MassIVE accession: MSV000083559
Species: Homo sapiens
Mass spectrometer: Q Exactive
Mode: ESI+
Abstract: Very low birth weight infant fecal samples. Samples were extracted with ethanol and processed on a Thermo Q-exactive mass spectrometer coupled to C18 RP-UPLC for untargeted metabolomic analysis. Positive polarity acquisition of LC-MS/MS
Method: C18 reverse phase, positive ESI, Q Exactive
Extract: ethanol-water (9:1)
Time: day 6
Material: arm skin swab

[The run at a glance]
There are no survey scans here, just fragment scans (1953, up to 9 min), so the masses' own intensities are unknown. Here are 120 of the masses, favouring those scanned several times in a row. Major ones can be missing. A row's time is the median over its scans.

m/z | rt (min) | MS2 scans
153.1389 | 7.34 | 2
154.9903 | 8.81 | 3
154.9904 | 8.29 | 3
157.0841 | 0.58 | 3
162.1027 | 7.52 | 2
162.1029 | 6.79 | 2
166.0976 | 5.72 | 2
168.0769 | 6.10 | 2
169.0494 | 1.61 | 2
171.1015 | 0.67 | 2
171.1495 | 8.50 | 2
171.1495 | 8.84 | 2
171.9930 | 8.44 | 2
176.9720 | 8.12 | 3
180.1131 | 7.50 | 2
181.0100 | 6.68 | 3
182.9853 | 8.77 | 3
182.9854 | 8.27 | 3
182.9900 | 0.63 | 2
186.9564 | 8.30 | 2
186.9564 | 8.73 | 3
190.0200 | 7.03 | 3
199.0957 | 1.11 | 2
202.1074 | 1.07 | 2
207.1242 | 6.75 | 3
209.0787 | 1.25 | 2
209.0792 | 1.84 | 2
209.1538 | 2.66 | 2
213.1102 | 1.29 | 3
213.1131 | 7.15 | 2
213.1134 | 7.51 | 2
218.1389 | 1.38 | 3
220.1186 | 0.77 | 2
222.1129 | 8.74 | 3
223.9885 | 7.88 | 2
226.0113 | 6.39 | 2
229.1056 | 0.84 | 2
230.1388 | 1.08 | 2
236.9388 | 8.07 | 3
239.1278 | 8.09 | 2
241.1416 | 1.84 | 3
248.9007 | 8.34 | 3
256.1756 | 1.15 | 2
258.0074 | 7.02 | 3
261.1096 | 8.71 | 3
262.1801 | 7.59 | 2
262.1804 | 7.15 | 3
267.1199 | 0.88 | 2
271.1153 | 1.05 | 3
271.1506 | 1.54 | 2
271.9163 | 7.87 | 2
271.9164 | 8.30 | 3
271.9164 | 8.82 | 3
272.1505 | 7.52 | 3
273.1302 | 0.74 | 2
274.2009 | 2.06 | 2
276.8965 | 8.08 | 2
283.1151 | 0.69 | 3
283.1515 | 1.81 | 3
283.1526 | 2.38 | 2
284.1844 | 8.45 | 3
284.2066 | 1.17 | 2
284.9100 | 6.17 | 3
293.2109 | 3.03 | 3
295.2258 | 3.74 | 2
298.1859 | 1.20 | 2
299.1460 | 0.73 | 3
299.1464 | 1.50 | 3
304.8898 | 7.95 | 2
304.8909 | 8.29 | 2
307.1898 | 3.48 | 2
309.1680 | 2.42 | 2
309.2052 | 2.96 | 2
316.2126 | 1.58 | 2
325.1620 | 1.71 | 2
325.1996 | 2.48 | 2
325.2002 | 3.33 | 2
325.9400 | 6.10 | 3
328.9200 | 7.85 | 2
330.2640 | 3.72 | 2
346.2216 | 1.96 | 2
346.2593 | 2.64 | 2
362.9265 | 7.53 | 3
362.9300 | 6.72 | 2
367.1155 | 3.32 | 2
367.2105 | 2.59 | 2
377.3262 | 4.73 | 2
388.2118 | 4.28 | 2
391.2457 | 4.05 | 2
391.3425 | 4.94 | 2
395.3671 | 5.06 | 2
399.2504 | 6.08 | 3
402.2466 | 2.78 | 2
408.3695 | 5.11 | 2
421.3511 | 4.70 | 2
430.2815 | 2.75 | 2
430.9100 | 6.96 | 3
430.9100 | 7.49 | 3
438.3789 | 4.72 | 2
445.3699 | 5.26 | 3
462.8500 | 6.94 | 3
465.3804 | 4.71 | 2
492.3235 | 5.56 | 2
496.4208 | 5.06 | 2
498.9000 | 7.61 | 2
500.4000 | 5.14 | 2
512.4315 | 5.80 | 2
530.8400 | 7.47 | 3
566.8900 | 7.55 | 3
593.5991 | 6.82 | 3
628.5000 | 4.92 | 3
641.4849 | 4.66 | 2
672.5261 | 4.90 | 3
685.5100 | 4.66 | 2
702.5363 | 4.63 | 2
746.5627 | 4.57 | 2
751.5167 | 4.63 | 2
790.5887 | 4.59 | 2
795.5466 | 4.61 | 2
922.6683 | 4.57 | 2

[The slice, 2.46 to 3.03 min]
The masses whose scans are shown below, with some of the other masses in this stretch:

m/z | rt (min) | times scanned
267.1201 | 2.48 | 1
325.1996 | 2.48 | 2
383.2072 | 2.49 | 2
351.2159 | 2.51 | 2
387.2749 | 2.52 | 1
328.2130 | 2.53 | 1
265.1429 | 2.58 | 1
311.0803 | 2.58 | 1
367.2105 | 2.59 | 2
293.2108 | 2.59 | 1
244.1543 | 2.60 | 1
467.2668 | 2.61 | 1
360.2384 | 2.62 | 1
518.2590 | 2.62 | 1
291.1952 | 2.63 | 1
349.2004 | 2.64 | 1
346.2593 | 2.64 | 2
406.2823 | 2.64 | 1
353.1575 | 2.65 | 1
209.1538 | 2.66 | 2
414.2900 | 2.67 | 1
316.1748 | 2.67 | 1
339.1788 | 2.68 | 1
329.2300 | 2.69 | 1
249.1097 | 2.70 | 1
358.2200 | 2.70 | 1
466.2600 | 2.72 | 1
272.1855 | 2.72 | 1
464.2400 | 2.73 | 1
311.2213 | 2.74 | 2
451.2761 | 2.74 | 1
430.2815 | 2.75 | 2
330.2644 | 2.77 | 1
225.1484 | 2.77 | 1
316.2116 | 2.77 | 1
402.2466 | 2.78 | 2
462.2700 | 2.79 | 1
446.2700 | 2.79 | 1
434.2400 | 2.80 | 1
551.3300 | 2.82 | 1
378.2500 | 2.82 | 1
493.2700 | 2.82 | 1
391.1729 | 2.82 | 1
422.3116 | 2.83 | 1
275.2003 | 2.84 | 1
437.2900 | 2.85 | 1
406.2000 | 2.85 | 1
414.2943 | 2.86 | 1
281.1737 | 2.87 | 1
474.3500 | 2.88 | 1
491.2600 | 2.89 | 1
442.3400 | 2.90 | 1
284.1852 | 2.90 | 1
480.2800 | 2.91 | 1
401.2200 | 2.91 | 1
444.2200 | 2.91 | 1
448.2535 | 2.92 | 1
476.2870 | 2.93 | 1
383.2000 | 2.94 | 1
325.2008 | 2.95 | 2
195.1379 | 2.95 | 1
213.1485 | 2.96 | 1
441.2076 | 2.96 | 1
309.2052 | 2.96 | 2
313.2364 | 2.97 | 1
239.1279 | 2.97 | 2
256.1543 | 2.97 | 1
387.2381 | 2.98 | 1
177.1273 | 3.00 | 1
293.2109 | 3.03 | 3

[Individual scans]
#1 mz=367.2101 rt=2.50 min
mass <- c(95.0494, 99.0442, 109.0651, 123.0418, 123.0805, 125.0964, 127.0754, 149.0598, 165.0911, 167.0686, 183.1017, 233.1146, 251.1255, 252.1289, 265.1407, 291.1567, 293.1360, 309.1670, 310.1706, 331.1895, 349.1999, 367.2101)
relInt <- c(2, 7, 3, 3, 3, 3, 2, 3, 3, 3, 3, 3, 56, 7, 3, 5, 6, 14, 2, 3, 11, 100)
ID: Reads as magnesium adduct ion (MgC16H36O5Cl+).

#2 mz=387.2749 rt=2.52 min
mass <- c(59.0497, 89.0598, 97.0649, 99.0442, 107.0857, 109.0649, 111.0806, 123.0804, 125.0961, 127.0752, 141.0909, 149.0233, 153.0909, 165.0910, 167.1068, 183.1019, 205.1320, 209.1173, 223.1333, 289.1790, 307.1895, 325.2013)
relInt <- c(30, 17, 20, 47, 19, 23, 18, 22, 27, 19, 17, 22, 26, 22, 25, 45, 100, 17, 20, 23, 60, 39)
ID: Best ion formula, uncertain: C20H36N4NaO2+. This scan alone may not settle the call.
Peak formulas, by exact mass: 205.1320 = C10H18N2NaO+ (C10H18N2O lost); 183.1019 = C11H14NNa+•; 167.1068 = C10H15O2+; 165.0910 = C10H13O2+; 153.0909 = C9H13O2+; 141.0909 = C8H13O2+; 127.0752 = C7H11O2+; 125.0961 = C8H13O+; 123.0804 = C8H11O+; 111.0806 = C7H11O+; 109.0649 = C7H9O+; 107.0857 = C8H11+; 99.0442 = C5H7O2+; 97.0649 = C6H9O+; 59.0497 = C3H7O+

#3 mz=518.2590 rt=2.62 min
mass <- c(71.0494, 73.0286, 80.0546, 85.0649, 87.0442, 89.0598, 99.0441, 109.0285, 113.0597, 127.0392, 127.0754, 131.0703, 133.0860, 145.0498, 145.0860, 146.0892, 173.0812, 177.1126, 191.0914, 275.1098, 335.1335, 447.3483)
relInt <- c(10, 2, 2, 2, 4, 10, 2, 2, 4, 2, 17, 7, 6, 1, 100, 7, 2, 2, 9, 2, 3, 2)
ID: C24H40NO11+; most likely C24H36O11 as [M+NH4]+. No structure assigned.
Peak formulas, by exact mass: 191.0914 = C8H15O5+; 145.0860 = C7H13O3+; 133.0860 = C6H13O3+; 131.0703 = C6H11O3+; 127.0754 = C7H11O2+; 113.0597 = C6H9O2+; 89.0598 = C4H9O2+; 71.0494 = C4H7O+

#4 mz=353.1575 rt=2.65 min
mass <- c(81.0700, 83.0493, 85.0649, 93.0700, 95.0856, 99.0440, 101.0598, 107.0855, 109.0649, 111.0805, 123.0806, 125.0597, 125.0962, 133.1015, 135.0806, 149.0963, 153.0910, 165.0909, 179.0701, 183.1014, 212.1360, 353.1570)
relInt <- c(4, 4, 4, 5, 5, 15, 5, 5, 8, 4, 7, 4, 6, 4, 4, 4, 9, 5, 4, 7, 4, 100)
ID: Best ion formula, uncertain: C16H26NaO7+.
Peak formulas, by exact mass: 353.1570 = C16H26NaO7+ (precursor); 183.1014 = C10H15O3+ (C6H11NaO4 lost); 179.0701 = C10H11O3+; 165.0909 = C10H13O2+ (C6H13NaO5 lost); 153.0910 = C9H13O2+; 149.0963 = C10H13O+; 135.0806 = C9H11O+; 133.1015 = C10H13+; 125.0962 = C8H13O+; 125.0597 = C7H9O2+; 123.0806 = C8H11O+; 111.0805 = C7H11O+; 109.0649 = C7H9O+; 107.0855 = C8H11+; 101.0598 = C5H9O2+; 99.0440 = C5H7O2+; 95.0856 = C7H11+; 93.0700 = C7H9+; 85.0649 = C5H9O+; 83.0493 = C5H7O+; 81.0700 = C6H9+

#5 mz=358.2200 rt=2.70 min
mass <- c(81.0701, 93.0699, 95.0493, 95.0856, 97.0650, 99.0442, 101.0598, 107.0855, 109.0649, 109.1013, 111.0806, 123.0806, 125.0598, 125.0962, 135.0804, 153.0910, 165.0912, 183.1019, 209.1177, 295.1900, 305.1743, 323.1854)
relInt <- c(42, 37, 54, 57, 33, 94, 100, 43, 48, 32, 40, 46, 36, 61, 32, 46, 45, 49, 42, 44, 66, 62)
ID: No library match. Formula candidates: C18H32NO6+ 0.32. By mass alone: 109.1013 C8H13+, 107.0855 C8H11+, 95.0856 C7H11+, 93.0699 C7H9+, 81.0701 C6H9+.

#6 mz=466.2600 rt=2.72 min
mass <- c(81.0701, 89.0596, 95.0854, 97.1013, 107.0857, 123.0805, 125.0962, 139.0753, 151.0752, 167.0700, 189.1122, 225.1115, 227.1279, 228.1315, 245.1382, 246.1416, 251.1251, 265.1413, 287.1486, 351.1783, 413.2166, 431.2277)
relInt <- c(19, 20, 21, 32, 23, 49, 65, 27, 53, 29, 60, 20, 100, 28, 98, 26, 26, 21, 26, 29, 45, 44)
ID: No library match. Formula: undetermined. By mass alone: 107.0857 C8H11+, 97.1013 C7H13+, 95.0854 C7H11+, 89.0596 C4H9O2+, 81.0701 C6H9+. Commonly read as 89.0596 (polyethylene glycol unit), though other structures fit.

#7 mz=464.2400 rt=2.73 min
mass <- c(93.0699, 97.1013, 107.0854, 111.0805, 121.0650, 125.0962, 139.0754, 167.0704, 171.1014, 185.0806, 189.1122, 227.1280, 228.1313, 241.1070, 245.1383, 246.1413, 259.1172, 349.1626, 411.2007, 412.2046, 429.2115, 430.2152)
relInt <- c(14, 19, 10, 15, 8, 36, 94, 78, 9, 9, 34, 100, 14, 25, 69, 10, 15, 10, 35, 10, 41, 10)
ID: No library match. Formula: undetermined. By mass alone: 107.0854 C8H11+, 97.1013 C7H13+, 93.0699 C7H9+.

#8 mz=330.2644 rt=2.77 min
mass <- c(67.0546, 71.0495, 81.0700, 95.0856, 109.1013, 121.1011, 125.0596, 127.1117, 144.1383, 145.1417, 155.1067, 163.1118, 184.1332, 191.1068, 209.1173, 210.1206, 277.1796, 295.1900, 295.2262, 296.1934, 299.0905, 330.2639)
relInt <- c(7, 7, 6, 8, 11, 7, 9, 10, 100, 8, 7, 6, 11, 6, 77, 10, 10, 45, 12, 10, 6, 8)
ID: C18H36NO4+; most likely C18H35NO4 as [M+H]+. No structure assigned.
Peak formulas, by exact mass: 330.2639 = C18H36NO4+ (precursor); 295.2262 = C18H31O3+ (H2O + NH3 lost); 184.1332 = C10H18NO2+ (C8H18O2 lost); 163.1118 = C11H15O+; 155.1067 = C9H15O2+ (C9H21NO2 lost); 144.1383 = C8H18NO+ (C10H18O3 lost); 127.1117 = C8H15O+; 125.0596 = C7H9O2+; 121.1011 = C9H13+; 109.1013 = C8H13+; 95.0856 = C7H11+; 81.0700 = C6H9+; 71.0495 = C4H7O+; 67.0546 = C5H7+

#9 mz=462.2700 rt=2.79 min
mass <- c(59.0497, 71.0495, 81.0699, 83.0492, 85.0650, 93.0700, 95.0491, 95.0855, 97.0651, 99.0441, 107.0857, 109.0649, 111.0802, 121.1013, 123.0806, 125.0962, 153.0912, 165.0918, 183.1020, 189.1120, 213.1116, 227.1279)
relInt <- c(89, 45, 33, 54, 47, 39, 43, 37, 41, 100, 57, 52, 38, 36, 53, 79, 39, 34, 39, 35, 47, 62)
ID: C22H40NO9+; most likely C22H36O9 as [M+NH4]+. No structure assigned.
Peak formulas, by exact mass: 227.1279 = C12H19O4+; 213.1116 = C11H17O4+; 189.1120 = C9H17O4+; 183.1020 = C10H15O3+; 165.0918 = C10H13O2+; 153.0912 = C9H13O2+; 125.0962 = C8H13O+; 123.0806 = C8H11O+; 121.1013 = C9H13+; 111.0802 = C7H11O+; 109.0649 = C7H9O+; 107.0857 = C8H11+; 99.0441 = C5H7O2+; 97.0651 = C6H9O+; 95.0855 = C7H11+; 95.0491 = C6H7O+; 93.0700 = C7H9+; 85.0650 = C5H9O+; 83.0492 = C5H7O+; 81.0699 = C6H9+; 71.0495 = C4H7O+; 59.0497 = C3H7O+

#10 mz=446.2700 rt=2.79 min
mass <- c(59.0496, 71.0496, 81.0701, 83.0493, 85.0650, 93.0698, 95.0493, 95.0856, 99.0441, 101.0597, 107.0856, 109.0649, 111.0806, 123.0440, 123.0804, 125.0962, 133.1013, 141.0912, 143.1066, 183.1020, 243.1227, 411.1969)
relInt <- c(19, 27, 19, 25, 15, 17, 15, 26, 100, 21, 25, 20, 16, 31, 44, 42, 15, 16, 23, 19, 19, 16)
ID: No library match. Formula candidates: C29H36NO3+ 0.29. By mass alone: 133.1013 C10H13+, 107.0856 C8H11+, 95.0856 C7H11+, 93.0698 C7H9+, 81.0701 C6H9+, 71.0496 C4H7O+, 59.0496 C3H7O+.

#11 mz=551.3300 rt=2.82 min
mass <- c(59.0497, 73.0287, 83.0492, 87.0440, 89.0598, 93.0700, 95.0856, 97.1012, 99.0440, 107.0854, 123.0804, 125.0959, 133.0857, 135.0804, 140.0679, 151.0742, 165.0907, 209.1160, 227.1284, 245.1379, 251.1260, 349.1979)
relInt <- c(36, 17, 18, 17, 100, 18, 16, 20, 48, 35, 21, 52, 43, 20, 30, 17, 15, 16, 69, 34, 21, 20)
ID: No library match. Formula: undetermined. By mass alone: 107.0854 C8H11+, 97.1012 C7H13+, 95.0856 C7H11+, 93.0700 C7H9+, 89.0598 C4H9O2+, 87.0440 C4H7O2+, 73.0287 C3H5O2+, 59.0497 C3H7O+. Commonly read as 89.0598 (polyethylene glycol unit), though other structures fit.

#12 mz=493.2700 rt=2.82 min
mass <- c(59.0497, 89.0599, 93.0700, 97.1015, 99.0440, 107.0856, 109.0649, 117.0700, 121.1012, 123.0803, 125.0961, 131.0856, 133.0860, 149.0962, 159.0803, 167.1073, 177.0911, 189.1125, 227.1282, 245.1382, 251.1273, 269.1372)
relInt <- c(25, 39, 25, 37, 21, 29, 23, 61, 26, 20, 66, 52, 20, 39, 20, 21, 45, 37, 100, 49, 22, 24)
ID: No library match. Formula: undetermined. By mass alone: 131.0856 C10H11+, 121.1012 C9H13+, 117.0700 C9H9+, 107.0856 C8H11+, 97.1015 C7H13+, 93.0700 C7H9+, 89.0599 C4H9O2+, 59.0497 C3H7O+. Commonly read as 89.0599 (polyethylene glycol unit), though other structures fit.

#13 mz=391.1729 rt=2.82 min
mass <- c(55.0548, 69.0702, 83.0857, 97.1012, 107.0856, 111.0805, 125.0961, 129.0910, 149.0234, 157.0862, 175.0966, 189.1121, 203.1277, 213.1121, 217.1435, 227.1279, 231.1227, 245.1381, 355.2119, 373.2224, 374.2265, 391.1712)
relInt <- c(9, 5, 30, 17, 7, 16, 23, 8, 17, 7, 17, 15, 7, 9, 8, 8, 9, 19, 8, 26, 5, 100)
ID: Best ion formula, uncertain: C19H28NaO7+. This spectrum alone may not be enough to confirm it.
Peak formulas, by exact mass: 391.1712 = C19H28NaO7+ (precursor); 245.1381 = C12H21O5+ (C7H7NaO2 lost); 231.1227 = C11H19O5+ (C8H9NaO2 lost); 227.1279 = C12H19O4+ (C7H9NaO3 lost); 217.1435 = C11H21O4+ (C8H7NaO3 lost); 213.1121 = C11H17O4+ (C8H11NaO3 lost); 203.1277 = C10H19O4+ (C9H9NaO3 lost); 189.1121 = C9H17O4+; 175.0966 = C8H15O4+; 157.0862 = C8H13O3+; 149.0234 = C8H5O3+; 129.0910 = C7H13O2+; 125.0961 = C8H13O+; 111.0805 = C7H11O+; 107.0856 = C8H11+; 97.1012 = C7H13+; 83.0857 = C6H11+; 69.0702 = C5H9+; 55.0548 = C4H7+

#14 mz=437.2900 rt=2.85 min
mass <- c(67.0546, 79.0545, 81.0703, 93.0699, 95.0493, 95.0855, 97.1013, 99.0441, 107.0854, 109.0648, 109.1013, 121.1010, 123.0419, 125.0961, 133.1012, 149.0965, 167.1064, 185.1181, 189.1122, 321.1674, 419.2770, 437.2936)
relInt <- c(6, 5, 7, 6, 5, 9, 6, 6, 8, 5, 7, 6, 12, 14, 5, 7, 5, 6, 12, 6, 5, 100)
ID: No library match. Formula: undetermined. By mass alone: 133.1012 C10H13+, 121.1010 C9H13+, 109.1013 C8H13+, 107.0854 C8H11+, 97.1013 C7H13+, 95.0855 C7H11+, 93.0699 C7H9+, 81.0703 C6H9+, 79.0545 C6H7+, 67.0546 C5H7+.

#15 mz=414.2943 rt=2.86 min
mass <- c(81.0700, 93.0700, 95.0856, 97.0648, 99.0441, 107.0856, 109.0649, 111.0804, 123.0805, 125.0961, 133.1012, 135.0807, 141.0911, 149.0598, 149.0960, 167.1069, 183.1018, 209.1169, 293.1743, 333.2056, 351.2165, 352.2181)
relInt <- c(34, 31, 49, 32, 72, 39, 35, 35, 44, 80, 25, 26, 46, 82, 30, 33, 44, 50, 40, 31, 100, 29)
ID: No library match. Formula: undetermined. By mass alone: 133.1012 C10H13+, 107.0856 C8H11+, 95.0856 C7H11+, 93.0700 C7H9+, 81.0700 C6H9+.

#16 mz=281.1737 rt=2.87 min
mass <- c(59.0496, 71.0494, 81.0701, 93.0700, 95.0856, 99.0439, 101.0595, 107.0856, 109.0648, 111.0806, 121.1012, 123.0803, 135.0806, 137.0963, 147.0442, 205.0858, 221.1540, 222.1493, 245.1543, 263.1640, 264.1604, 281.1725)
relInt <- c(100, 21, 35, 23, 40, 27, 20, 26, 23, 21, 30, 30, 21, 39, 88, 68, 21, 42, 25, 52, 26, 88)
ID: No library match. Formula candidates: C16H25O4+ 0.80. Under C16H25O4+: assigned product ions: 263.1640 C16H23O3+, 245.1543 C16H21O2+, 221.1540 C14H21O2+, 147.0442 C9H7O2+, 137.0963 C9H13O+, 135.0806 C9H11O+, 123.0803 C8H11O+, 121.1012 C9H13+, 111.0806 C7H11O+, 109.0648 C7H9O+, 107.0856 C8H11+, 101.0595 C5H9O2+, 99.0439 C5H7O2+, 95.0856 C7H11+, 93.0700 C7H9+, 81.0701 C6H9+, 71.0494 C4H7O+, 59.0496 C3H7O+. Losses from the precursor: H2O to 263.1640, C2H4O2 to 221.1540.

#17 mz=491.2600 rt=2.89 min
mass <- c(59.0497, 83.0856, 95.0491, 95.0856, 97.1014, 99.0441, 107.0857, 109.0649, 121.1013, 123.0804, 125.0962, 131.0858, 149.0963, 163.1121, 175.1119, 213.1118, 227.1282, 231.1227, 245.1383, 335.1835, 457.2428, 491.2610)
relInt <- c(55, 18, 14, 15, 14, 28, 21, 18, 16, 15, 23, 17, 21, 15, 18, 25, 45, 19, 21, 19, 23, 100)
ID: C25H40NaO8+; most likely C25H40O8 as [M+Na]+. No structure assigned.
Peak formulas, by exact mass: 491.2610 = C25H40NaO8+ (precursor); 245.1383 = C12H21O5+; 231.1227 = C11H19O5+; 227.1282 = C12H19O4+; 213.1118 = C11H17O4+; 175.1119 = C12H15O+; 163.1121 = C11H15O+; 149.0963 = C10H13O+; 131.0858 = C10H11+; 125.0962 = C8H13O+; 123.0804 = C8H11O+; 121.1013 = C9H13+; 109.0649 = C7H9O+; 107.0857 = C8H11+; 99.0441 = C5H7O2+; 97.1014 = C7H13+; 95.0856 = C7H11+; 95.0491 = C6H7O+; 83.0856 = C6H11+; 59.0497 = C3H7O+

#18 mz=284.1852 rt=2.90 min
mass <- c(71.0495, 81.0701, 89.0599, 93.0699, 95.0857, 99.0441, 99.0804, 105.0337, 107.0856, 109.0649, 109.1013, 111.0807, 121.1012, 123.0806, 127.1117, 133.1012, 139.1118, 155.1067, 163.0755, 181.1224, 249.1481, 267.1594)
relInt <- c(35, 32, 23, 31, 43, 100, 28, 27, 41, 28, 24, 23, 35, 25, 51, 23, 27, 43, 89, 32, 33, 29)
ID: The ion is C15H26NO4+.
Peak formulas, by exact mass: 267.1594 = C15H23O4+ (NH3 lost); 249.1481 = C15H21O3+ (H2O + NH3 lost); 181.1224 = C11H17O2+ (C4H9NO2 lost); 155.1067 = C9H15O2+ (C6H11NO2 lost); 139.1118 = C9H15O+ (C6H11NO3 lost); 133.1012 = C10H13+ (C5H13NO4 lost); 127.1117 = C8H15O+ (C7H11NO3 lost); 123.0806 = C8H11O+ (C7H15NO3 lost); 121.1012 = C9H13+ (C6H13NO4 lost); 111.0807 = C7H11O+ (C8H15NO3 lost); 109.1013 = C8H13+ (C7H13NO4 lost); 109.0649 = C7H9O+ (C8H17NO3 lost); 107.0856 = C8H11+ (C7H15NO4 lost); 105.0337 = C7H5O+; 99.0804 = C6H11O+ (C9H15NO3 lost); 99.0441 = C5H7O2+ (C10H19NO2 lost); 95.0857 = C7H11+ (C8H15NO4 lost); 93.0699 = C7H9+ (C8H17NO4 lost); 81.0701 = C6H9+; 71.0495 = C4H7O+

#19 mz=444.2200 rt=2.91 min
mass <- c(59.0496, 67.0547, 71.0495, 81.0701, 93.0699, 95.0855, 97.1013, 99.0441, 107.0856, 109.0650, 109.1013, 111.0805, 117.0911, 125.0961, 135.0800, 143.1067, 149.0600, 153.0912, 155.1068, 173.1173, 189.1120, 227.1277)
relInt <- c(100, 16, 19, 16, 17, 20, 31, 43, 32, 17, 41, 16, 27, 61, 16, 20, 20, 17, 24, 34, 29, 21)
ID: Best ion formula, uncertain: C19H35NNaO9+. Another ion of the same compound would help confirm this.
Peak formulas, by exact mass: 227.1277 = C12H19O4+; 189.1120 = C9H17O4+; 173.1173 = C9H17O3+; 155.1068 = C9H15O2+; 153.0912 = C9H13O2+; 149.0600 = C9H9O2+; 143.1067 = C8H15O2+; 135.0800 = C9H11O+; 125.0961 = C8H13O+; 117.0911 = C6H13O2+; 111.0805 = C7H11O+; 109.1013 = C8H13+; 109.0650 = C7H9O+; 107.0856 = C8H11+; 99.0441 = C5H7O2+; 97.1013 = C7H13+; 95.0855 = C7H11+; 93.0699 = C7H9+; 81.0701 = C6H9+; 71.0495 = C4H7O+; 67.0547 = C5H7+; 59.0496 = C3H7O+

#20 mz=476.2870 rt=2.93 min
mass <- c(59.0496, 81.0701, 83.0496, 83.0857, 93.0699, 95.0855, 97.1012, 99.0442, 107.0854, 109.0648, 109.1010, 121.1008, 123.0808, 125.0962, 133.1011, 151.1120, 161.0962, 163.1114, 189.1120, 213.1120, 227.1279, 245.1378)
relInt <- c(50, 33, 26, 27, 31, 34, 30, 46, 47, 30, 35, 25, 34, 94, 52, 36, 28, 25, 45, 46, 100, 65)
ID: C23H42NO9+; most likely C23H38O9 as [M+NH4]+. No structure assigned.
Peak formulas, by exact mass: 245.1378 = C12H21O5+; 227.1279 = C12H19O4+; 213.1120 = C11H17O4+; 189.1120 = C9H17O4+; 163.1114 = C11H15O+; 161.0962 = C11H13O+; 151.1120 = C10H15O+; 133.1011 = C10H13+; 125.0962 = C8H13O+; 123.0808 = C8H11O+; 121.1008 = C9H13+; 109.1010 = C8H13+; 109.0648 = C7H9O+; 107.0854 = C8H11+; 99.0442 = C5H7O2+; 97.1012 = C7H13+; 95.0855 = C7H11+; 93.0699 = C7H9+; 83.0857 = C6H11+; 83.0496 = C5H7O+; 81.0701 = C6H9+; 59.0496 = C3H7O+

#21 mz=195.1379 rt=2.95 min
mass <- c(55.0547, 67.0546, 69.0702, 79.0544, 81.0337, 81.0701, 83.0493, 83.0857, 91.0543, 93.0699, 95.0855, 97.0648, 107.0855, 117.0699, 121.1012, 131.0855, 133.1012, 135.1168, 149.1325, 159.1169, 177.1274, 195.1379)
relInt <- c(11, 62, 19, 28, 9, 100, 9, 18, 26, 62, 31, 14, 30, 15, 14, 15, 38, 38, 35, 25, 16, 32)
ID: The ion is C12H19O2+.
Peak formulas, by exact mass: 195.1379 = C12H19O2+ (precursor); 177.1274 = C12H17O+ (H2O lost); 159.1169 = C12H15+ (2 H2O lost); 149.1325 = C11H17+ (CH2O2 lost); 135.1168 = C10H15+ (C2H4O2 lost); 133.1012 = C10H13+ (C2H6O2 lost); 131.0855 = C10H11+; 121.1012 = C9H13+ (C3H6O2 lost); 117.0699 = C9H9+; 107.0855 = C8H11+ (C4H8O2 lost); 97.0648 = C6H9O+ (C6H10O lost); 95.0855 = C7H11+ (C5H8O2 lost); 93.0699 = C7H9+ (C5H10O2 lost); 91.0543 = C7H7+ (C5H12O2 lost); 83.0857 = C6H11+ (C6H8O2 lost); 83.0493 = C5H7O+ (C7H12O lost); 81.0701 = C6H9+ (C6H10O2 lost); 81.0337 = C5H5O+ (C7H14O lost); 79.0544 = C6H7+ (C6H12O2 lost); 69.0702 = C5H9+ (C7H10O2 lost); 67.0546 = C5H7+ (C7H12O2 lost); 55.0547 = C4H7+ (C8H12O2 lost)

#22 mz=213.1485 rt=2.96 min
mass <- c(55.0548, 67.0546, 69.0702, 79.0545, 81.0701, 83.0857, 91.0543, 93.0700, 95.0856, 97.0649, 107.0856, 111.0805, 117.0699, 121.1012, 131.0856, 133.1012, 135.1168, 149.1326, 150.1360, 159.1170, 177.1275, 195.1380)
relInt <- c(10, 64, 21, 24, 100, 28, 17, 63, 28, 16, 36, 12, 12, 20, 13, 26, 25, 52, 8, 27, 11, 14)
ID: The ion is C12H21O3+.
Peak formulas, by exact mass: 195.1380 = C12H19O2+ (H2O lost); 177.1275 = C12H17O+ (2 H2O lost); 159.1170 = C12H15+ (3 H2O lost); 149.1326 = C11H17+ (CH2O2 + H2O lost); 135.1168 = C10H15+ (C2H6O3 lost); 133.1012 = C10H13+; 131.0856 = C10H11+; 121.1012 = C9H13+ (C3H8O3 lost); 117.0699 = C9H9+; 111.0805 = C7H11O+ (C5H10O2 lost); 107.0856 = C8H11+ (C4H10O3 lost); 97.0649 = C6H9O+ (C6H12O2 lost); 95.0856 = C7H11+ (C5H10O3 lost); 93.0700 = C7H9+ (C5H12O3 lost); 91.0543 = C7H7+; 83.0857 = C6H11+ (C6H10O3 lost); 81.0701 = C6H9+ (C6H12O3 lost); 79.0545 = C6H7+ (C6H14O3 lost); 69.0702 = C5H9+ (C7H12O3 lost); 67.0546 = C5H7+ (C7H14O3 lost); 55.0548 = C4H7+ (C8H14O3 lost)

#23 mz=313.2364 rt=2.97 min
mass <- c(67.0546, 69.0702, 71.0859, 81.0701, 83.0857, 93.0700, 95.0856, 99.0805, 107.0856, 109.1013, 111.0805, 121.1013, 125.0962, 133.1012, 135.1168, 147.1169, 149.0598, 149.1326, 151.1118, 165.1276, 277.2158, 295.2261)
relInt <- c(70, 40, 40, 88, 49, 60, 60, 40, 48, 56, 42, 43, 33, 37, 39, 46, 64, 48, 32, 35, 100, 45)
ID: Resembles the [M+H-H2O]+ spectrum of FA 18:2;O3 (m/z 311.2217); the precursor differs by +H2. Ion formula C18H33O4+. Most simply two more hydrogens (a reduced form), position undetermined. Treat the relationship as a lead only.
Peak formulas, by exact mass: 295.2261 = C18H31O3+ (H2O lost); 277.2158 = C18H29O2+ (2 H2O lost); 165.1276 = C11H17O+ (C7H16O3 lost); 151.1118 = C10H15O+ (C8H18O3 lost); 149.1326 = C11H17+ (C7H16O4 lost); 147.1169 = C11H15+; 135.1168 = C10H15+ (C8H18O4 lost); 133.1012 = C10H13+; 125.0962 = C8H13O+ (C10H20O3 lost); 121.1013 = C9H13+ (C9H20O4 lost); 111.0805 = C7H11O+; 109.1013 = C8H13+; 107.0856 = C8H11+; 99.0805 = C6H11O+; 95.0856 = C7H11+; 93.0700 = C7H9+; 83.0857 = C6H11+; 81.0701 = C6H9+; 71.0859 = C5H11+; 69.0702 = C5H9+; 67.0546 = C5H7+

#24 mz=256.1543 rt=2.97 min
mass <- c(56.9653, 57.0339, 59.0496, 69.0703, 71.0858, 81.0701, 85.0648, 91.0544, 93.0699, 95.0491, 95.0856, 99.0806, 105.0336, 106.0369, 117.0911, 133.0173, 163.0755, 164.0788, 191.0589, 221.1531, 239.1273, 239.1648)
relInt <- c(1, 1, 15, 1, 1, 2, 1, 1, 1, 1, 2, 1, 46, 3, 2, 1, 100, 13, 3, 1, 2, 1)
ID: C13H22NO4+; most likely C13H18O4 as [M+NH4]+. No structure assigned.
Chance of each structure for C13H18O4 [M+NH4]+: 1-(2-hydroxypropoxy)propan-2-yl benzoate, CC(O)COCC(C)OC(=O)c1ccccc1 0.13; 1-(1-hydroxypropan-2-yloxy)propan-2-yl benzoate, CC(CO)OCC(C)OC(=O)c1ccccc1 0.10; 2-(2-hydroxypropoxy)propyl benzoate, CC(O)COC(C)COC(=O)c1ccccc1 0.04; 2-(1-hydroxypropan-2-yloxy)propyl benzoate, CC(CO)OC(C)COC(=O)c1ccccc1 0.03; something else 0.70
Peak formulas, by exact mass: 163.0755 = C10H11O2+; 105.0336 = C7H5O+; 59.0496 = C3H7O+ (C10H15NO3 lost)

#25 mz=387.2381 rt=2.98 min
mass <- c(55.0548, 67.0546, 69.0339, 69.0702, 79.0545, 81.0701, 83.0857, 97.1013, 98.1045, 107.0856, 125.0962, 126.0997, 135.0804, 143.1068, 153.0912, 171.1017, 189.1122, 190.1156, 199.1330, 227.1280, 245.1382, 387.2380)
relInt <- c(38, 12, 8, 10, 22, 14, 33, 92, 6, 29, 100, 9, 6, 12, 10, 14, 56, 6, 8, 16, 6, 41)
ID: The ion is C20H35O7+.
Peak formulas, by exact mass: 387.2380 = C20H35O7+ (precursor); 245.1382 = C12H21O5+ (C8H14O2 lost); 227.1280 = C12H19O4+ (C8H16O3 lost); 199.1330 = C11H19O3+ (C9H16O4 lost); 189.1122 = C9H17O4+ (C11H18O3 lost); 171.1017 = C9H15O3+; 153.0912 = C9H13O2+; 143.1068 = C8H15O2+; 135.0804 = C9H11O+; 125.0962 = C8H13O+; 107.0856 = C8H11+; 97.1013 = C7H13+; 83.0857 = C6H11+; 81.0701 = C6H9+; 79.0545 = C6H7+; 69.0702 = C5H9+; 69.0339 = C4H5O+; 67.0546 = C5H7+; 55.0548 = C4H7+

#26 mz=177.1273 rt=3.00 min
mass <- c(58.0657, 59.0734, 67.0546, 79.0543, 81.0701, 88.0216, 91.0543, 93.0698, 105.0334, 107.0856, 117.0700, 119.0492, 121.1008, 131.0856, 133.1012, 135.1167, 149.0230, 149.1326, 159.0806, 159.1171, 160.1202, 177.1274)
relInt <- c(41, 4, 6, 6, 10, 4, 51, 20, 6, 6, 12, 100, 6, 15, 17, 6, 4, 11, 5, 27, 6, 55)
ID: The ion is C12H17O+.
Peak formulas, by exact mass: 177.1274 = C12H17O+ (precursor); 159.1171 = C12H15+ (H2O lost); 149.1326 = C11H17+ (CO lost); 135.1167 = C10H15+ (C2H2O lost); 133.1012 = C10H13+ (C2H4O lost); 131.0856 = C10H11+ (C2H6O lost); 121.1008 = C9H13+ (C3H4O lost); 119.0492 = C8H7O+ (C4H10 lost); 117.0700 = C9H9+ (C3H8O lost); 107.0856 = C8H11+ (C4H6O lost); 105.0334 = C7H5O+ (C5H12 lost); 93.0698 = C7H9+ (C5H8O lost); 91.0543 = C7H7+ (C5H10O lost); 81.0701 = C6H9+ (C6H8O lost); 79.0543 = C6H7+ (C6H10O lost); 67.0546 = C5H7+ (C7H10O lost)

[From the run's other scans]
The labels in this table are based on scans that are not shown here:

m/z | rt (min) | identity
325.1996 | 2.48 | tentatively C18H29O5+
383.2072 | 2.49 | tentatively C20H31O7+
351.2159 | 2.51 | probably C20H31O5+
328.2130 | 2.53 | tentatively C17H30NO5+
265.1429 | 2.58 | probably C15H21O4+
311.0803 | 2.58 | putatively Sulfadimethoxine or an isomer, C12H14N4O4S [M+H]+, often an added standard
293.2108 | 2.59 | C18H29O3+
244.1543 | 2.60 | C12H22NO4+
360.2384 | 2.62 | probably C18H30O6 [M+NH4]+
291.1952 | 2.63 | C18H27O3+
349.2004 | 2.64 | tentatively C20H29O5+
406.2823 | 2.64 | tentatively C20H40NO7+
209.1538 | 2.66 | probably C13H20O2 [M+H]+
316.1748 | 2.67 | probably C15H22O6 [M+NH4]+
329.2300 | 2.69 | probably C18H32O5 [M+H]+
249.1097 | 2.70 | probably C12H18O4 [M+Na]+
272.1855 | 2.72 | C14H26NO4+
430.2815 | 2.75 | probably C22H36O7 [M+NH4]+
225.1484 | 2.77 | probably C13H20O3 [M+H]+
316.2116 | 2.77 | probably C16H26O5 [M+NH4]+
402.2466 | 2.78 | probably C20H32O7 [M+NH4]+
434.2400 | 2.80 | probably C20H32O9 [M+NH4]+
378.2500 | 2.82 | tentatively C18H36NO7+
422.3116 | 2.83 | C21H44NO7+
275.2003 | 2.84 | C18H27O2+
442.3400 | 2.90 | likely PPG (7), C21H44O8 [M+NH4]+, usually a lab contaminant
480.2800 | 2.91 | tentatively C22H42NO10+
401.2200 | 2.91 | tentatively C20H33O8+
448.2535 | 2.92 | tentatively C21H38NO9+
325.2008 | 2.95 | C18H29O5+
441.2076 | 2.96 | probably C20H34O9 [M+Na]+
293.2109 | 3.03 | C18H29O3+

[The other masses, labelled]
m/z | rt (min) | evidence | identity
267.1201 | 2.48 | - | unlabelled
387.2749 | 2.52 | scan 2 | tentatively C20H36N4NaO2+
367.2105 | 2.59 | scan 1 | probably a magnesium adduct ion
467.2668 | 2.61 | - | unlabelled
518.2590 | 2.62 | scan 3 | probably C24H36O11 [M+NH4]+
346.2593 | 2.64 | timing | probably [M+NH4]+ of the molecule that gives 329.2300 (C18H32O5)
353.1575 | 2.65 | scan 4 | tentatively C16H26NaO7+
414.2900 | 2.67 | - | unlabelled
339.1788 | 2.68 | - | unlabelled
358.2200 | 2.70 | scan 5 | unlabelled
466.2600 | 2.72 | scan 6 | unlabelled
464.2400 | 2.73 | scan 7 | unlabelled
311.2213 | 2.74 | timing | probably [M+H-H2O]+ of the molecule that gives 329.2300 (C18H32O5)
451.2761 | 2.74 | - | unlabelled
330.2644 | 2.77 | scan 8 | probably C18H35NO4 [M+H]+
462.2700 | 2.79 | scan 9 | probably C22H36O9 [M+NH4]+
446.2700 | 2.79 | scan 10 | unlabelled
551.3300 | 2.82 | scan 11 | unlabelled
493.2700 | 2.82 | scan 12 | unlabelled
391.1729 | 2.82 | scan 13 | tentatively C19H28NaO7+
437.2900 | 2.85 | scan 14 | unlabelled
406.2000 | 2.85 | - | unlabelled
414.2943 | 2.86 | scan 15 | unlabelled
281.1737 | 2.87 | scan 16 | unlabelled
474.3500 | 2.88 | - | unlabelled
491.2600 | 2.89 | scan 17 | probably C25H40O8 [M+Na]+
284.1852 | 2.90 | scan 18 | C15H26NO4+
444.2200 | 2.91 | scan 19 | tentatively C19H35NNaO9+
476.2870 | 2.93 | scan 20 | probably C23H38O9 [M+NH4]+
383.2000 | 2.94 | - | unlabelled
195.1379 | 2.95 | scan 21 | C12H19O2+
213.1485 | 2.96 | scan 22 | C12H21O3+
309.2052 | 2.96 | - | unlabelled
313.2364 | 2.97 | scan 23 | C18H33O4+
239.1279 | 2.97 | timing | probably [M+H]+ of the molecule that gives 256.1543 (C13H18O4)
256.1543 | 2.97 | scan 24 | probably C13H18O4 [M+NH4]+
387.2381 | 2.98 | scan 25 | C20H35O7+
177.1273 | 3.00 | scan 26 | C12H17O+

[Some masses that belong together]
- At 2.69 min, 3 masses probably come from one molecule, C18H32O5: 329.2300 [M+H]+, 346.2593 [M+NH4]+ and 311.2213 [M+H-H2O]+.
- At 2.97 min, 2 masses probably come from one molecule, C13H18O4: 256.1543 [M+NH4]+ and 239.1279 [M+H]+.